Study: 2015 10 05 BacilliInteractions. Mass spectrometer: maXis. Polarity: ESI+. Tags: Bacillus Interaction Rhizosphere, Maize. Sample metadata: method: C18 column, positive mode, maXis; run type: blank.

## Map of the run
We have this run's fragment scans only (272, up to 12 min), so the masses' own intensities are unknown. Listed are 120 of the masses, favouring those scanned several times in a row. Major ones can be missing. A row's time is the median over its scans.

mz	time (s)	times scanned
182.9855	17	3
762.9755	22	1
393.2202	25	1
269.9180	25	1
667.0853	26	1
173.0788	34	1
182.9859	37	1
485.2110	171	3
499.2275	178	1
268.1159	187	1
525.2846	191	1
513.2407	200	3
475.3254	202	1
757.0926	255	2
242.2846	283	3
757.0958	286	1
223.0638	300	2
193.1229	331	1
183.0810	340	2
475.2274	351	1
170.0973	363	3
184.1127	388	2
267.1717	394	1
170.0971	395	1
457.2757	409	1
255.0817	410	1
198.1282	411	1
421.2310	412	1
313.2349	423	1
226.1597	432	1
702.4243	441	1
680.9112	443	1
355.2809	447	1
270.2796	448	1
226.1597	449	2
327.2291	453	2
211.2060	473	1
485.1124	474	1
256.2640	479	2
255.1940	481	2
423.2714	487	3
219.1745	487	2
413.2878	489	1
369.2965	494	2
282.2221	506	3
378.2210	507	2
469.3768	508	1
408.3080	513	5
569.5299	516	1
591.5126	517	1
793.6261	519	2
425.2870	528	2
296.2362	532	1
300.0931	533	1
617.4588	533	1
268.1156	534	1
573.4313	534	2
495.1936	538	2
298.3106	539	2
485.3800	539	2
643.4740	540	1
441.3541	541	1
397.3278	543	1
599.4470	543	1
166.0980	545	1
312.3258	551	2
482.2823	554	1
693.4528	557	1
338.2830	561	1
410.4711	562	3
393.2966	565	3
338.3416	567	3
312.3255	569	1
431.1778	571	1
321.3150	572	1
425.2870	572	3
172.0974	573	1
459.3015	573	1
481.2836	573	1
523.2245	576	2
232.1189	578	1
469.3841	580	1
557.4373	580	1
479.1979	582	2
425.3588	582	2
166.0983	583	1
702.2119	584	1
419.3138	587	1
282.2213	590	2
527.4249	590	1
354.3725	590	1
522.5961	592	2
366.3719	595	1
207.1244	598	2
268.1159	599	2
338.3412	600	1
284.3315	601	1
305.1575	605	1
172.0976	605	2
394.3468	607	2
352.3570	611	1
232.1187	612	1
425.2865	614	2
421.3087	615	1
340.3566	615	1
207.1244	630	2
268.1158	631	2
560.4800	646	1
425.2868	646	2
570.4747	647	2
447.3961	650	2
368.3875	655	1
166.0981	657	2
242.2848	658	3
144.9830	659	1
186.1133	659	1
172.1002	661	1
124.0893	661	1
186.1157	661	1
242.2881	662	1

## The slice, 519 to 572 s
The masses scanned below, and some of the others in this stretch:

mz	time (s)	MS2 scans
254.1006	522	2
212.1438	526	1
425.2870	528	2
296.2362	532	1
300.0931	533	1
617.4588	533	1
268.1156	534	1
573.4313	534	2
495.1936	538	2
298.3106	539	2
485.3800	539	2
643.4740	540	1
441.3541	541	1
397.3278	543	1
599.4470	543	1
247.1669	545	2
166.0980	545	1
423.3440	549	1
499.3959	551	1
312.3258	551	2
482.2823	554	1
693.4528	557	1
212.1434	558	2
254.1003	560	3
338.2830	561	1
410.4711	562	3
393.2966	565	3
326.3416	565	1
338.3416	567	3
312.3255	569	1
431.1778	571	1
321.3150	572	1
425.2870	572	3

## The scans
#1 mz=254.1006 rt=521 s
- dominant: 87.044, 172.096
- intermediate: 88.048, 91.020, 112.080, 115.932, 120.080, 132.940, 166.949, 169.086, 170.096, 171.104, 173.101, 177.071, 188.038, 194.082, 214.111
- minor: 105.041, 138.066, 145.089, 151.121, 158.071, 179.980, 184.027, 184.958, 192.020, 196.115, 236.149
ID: C12H16NO5+; most likely C12H15NO5 as [M+H]+. No structure assigned. A better scan would help confirm this.
Fragment ions: 87.044 = C4H7O2+ | 169.086 = C9H13O3+ loss of C3H3NO2 | 172.096 = C8H14NO3+ loss of C4H2O2 | 194.082 = C10H12NO3+ loss of C2H4O2

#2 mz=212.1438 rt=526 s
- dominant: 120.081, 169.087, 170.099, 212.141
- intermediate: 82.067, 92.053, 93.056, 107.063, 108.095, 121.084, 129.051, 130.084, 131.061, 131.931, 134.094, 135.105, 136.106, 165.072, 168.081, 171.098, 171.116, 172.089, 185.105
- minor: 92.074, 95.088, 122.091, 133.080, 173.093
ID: C15H18N+; most likely C15H17N as [M+H]+. No structure assigned. Some main peaks are unassigned, so the spectrum may be mixed.

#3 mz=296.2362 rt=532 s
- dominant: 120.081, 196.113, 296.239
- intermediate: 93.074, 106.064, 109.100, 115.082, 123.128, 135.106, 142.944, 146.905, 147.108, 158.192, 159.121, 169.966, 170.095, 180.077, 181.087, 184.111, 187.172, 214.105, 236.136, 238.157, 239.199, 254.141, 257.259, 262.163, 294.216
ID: C21H30N+; most likely C21H29N as [M+H]+. No structure assigned.

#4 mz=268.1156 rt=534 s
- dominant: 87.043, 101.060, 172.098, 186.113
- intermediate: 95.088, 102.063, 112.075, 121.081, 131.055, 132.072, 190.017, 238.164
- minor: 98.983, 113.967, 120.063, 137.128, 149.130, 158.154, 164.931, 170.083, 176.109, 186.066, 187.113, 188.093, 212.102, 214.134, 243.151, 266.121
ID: Ranked ion formulas (unconfirmed): C13H18NO5+ 0.19. Small ions: 87.043 C4H7O2+.

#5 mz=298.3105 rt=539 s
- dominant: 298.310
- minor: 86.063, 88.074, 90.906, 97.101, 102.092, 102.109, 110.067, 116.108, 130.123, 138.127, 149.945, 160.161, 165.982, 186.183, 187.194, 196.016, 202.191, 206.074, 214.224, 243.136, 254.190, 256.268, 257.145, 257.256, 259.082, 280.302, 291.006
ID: The ion is C19H40NO+.

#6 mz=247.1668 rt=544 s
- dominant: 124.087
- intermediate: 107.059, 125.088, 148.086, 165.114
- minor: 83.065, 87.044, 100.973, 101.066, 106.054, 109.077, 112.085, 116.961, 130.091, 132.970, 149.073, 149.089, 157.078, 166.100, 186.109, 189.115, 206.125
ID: Ion formula probably C16H23O2+. A better scan would help confirm this.
Fragment ions: 87.044 = C4H7O2+

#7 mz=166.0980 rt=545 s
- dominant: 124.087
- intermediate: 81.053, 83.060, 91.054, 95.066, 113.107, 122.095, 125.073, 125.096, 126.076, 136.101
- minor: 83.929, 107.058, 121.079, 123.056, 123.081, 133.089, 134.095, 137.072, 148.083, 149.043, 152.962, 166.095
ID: Ranked ion formulas (unconfirmed): C8H12N3O+ 0.51. The first would be C8H11N3O as [M+H]+. Under C8H12N3O+: fragments: 137.072 C7H9N2O+, 124.087 C6H10N3+, 123.056 C6H7N2O+, 91.054 C7H7+, 83.060 C4H7N2+.

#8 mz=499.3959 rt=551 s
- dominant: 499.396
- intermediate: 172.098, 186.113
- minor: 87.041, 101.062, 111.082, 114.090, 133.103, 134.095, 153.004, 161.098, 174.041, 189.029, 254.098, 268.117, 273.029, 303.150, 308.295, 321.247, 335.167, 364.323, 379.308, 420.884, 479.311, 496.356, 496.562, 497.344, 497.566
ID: Small ions: 133.103 C10H13+, 111.082 C7H11O+.

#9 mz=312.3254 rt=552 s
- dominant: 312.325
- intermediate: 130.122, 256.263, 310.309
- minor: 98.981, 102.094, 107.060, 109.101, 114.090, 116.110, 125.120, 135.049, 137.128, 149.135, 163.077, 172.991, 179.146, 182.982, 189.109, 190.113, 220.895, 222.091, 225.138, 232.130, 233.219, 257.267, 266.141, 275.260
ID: Ion formula probably C20H42NO+.

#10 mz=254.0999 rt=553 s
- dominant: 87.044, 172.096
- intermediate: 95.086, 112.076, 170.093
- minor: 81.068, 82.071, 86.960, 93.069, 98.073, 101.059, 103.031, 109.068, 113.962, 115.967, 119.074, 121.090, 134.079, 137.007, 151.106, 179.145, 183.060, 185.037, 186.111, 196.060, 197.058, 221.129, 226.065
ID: Ion formula probably C10H17NNaO5+. Likely class: Carboxylic acids and derivatives.
Fragment ions: 87.044 = C4H7O2+ | 95.086 = C7H11+ | 101.059 = C5H9O2+ | 112.076 = C6H10NO+
Structure candidates for C10H17NO5 [M+Na]+, most likely first: 2-[acetyl(2-acetyloxyethyl)amino]ethyl acetate, CC(=O)OCCN(CCOC(C)=O)C(C)=O: 0.38 | something else: 0.62

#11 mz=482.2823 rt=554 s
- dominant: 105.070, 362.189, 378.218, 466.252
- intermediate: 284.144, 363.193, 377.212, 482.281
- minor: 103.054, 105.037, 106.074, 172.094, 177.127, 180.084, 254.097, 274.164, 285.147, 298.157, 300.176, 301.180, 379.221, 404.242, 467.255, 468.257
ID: Tentatively N,4-bis(1-phenylethyl)-N-[4-(1-phenylethyl)phenyl]aniline, CC(c1ccccc1)c1ccc(N(c2ccc(C(C)c3ccccc3)cc2)C(C)c2ccccc2)cc1 or a related isomer (C36H35N, [M+H]+).
Fragment ions: 103.054 = C8H7+ | 105.070 = C8H9+ | 284.144 = C21H18N+ | 298.157 = C22H20N+ | 300.176 = C22H22N+ | 362.189 = C27H24N+ | 466.252 = C35H32N+ loss of CH4 | 482.281 = precursor
Structure candidates for C36H35N [M+H]+, most likely first: N,4-bis(1-phenylethyl)-N-[4-(1-phenylethyl)phenyl]aniline, CC(c1ccccc1)c1ccc(N(c2ccc(C(C)c3ccccc3)cc2)C(C)c2ccccc2)cc1: 0.34 | something else: 0.66

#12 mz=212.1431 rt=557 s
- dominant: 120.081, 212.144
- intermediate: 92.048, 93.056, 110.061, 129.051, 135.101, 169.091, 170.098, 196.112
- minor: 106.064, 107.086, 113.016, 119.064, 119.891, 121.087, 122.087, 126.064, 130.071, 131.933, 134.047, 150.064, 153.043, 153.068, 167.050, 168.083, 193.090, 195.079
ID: C15H18N+; most likely C15H17N as [M+H]+. No structure assigned.
Fragment ions: 106.064 = C7H8N+ | 107.086 = C8H11+ | 120.081 = C8H10N+ loss of C7H8 | 170.098 = C12H12N+ loss of C3H6 | 196.112 = C14H14N+ loss of CH4 | 212.144 = precursor
Structure candidates for C15H17N [M+H]+, most likely first: N-phenyl-4-propan-2-ylaniline, CC(C)c1ccc(Nc2ccccc2)cc1: 0.20 | N-phenyl-3-propan-2-ylaniline, CC(C)c1cccc(Nc2ccccc2)c1: 0.03 | something else: 0.77

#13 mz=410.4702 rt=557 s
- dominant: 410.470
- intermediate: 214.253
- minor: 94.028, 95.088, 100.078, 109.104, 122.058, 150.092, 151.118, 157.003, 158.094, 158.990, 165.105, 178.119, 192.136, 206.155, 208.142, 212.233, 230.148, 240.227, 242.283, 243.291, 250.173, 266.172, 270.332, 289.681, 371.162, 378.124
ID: Ion formula probably C28H60N+.

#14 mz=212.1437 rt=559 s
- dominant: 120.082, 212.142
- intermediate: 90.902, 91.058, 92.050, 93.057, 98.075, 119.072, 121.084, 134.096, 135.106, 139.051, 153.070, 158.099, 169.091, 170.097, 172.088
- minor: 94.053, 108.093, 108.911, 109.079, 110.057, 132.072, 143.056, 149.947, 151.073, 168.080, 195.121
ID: C15H18N+; most likely C15H17N as [M+H]+. No structure assigned. Likely class: Benzene and substituted derivatives.
Fragment ions: 92.050 = C6H6N+ | 120.082 = C8H10N+ loss of C7H8 | 134.096 = C9H12N+ loss of C6H6 | 153.070 = C12H9+ loss of C3H9N | 168.080 = C12H10N+ loss of C3H8 | 170.097 = C12H12N+ loss of C3H6 | 212.142 = precursor
Structure candidates for C15H17N [M+H]+, most likely first: N-phenyl-4-propan-2-ylaniline, CC(C)c1ccc(Nc2ccccc2)cc1: 0.20 | N-phenyl-3-propan-2-ylaniline, CC(C)c1cccc(Nc2ccccc2)c1: 0.04 | something else: 0.76

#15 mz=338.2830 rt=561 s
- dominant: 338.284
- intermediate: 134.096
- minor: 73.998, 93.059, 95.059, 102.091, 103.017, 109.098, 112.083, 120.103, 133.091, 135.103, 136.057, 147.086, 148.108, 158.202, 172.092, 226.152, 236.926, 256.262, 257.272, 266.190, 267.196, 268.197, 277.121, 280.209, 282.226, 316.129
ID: C24H36N+; most likely C24H35N as [M+H]+. No structure assigned.
Fragment ions: 134.096 = C9H12N+ | 266.190 = C19H24N+ loss of C5H12 | 338.284 = precursor

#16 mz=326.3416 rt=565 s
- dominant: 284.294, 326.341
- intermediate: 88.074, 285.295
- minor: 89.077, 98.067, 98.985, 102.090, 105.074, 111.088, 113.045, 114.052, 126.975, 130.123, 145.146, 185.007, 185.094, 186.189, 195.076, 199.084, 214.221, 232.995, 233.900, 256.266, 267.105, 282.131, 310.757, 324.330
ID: The ion is C21H44NO+.

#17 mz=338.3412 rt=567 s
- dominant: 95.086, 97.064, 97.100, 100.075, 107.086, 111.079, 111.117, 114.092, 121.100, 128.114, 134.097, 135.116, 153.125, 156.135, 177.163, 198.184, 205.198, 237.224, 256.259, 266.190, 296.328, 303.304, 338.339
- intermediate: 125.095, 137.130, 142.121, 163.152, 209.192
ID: The ion is C22H44NO+.

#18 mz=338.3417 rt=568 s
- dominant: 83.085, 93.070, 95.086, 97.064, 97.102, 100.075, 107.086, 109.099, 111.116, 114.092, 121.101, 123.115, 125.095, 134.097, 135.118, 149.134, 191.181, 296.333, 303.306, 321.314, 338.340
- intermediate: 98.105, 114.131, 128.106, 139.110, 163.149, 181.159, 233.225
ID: C22H44NO+; most likely C22H43NO as [M+H]+. No structure assigned. Likely class: Fatty Acyls.
Fragment ions: 83.085 = C6H11+ | 93.070 = C7H9+ | 95.086 = C7H11+ | 97.064 = C6H9O+ | 97.102 = C7H13+ | 100.075 = C5H10NO+ | 107.086 = C8H11+ | 111.116 = C8H15+ | 114.092 = C6H12NO+ | 121.101 = C9H13+ | 125.095 = C8H13O+ | 128.106 = C7H14NO+ | 135.118 = C10H15+ | 149.134 = C11H17+ | 163.149 = C12H19+ | 181.159 = C12H21O+ | 296.333 = C20H42N+ loss of C2H2O | 303.306 = C22H39+ loss of H2O + NH3 | 321.314 = C22H41O+ loss of NH3 | 338.340 = precursor

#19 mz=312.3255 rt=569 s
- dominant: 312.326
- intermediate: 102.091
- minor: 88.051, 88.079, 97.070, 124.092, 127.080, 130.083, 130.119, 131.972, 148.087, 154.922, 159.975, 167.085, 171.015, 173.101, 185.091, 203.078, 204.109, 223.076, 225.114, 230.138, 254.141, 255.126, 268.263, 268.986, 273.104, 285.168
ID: Ion formula probably C20H42NO+. This spectrum alone may not be enough to confirm it.

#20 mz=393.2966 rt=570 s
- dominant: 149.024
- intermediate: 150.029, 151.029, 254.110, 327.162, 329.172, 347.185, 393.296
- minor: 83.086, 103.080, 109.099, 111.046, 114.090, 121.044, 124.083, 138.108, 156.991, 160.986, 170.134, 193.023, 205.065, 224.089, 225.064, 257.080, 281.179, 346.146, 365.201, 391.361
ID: Ion formula probably C22H42NaO4+. This spectrum alone may not be enough to confirm it.

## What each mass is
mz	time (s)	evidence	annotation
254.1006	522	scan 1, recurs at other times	probably C12H15NO5 [M+H]+ (perhaps background, or a peak's tail)
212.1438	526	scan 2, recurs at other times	probably C15H17N [M+H]+ (the spectrum may be mixed) (perhaps background, or a peak's tail)
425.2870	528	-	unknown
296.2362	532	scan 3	probably C21H29N [M+H]+
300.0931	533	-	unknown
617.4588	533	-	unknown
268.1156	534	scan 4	unknown
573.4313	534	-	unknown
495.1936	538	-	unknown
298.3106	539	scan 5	probably C19H40NO+
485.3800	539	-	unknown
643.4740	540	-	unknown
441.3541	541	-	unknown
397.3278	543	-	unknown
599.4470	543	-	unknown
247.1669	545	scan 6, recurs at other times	tentatively C16H23O2+ (perhaps background, or a peak's tail)
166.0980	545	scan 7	unknown
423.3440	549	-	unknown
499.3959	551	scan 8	unknown
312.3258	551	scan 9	tentatively C20H42NO+
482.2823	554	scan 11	tentatively N,4-bis(1-phenylethyl)-N-[4-(1-phenylethyl)phenyl]aniline or an isomer, C36H35N [M+H]+, usually a lab contaminant
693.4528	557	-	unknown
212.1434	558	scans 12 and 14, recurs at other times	probably C15H17N [M+H]+ (perhaps background, or a peak's tail)
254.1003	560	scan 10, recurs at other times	tentatively C10H17NNaO5+ (perhaps background, or a peak's tail)
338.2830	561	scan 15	probably C24H35N [M+H]+
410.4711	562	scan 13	tentatively C28H60N+
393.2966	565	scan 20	tentatively C22H42NaO4+
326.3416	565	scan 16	probably C21H44NO+
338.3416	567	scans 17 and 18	probably C22H43NO [M+H]+
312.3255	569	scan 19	tentatively C20H42NO+
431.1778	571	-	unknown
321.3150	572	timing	probably [M+H-NH3]+ of the molecule that gives 338.3416 (C22H43NO)
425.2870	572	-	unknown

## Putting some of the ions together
- At 567 s, 2 masses probably come from one molecule, C22H43NO: 338.3416 [M+H]+ and 321.3150 [M+H-NH3]+.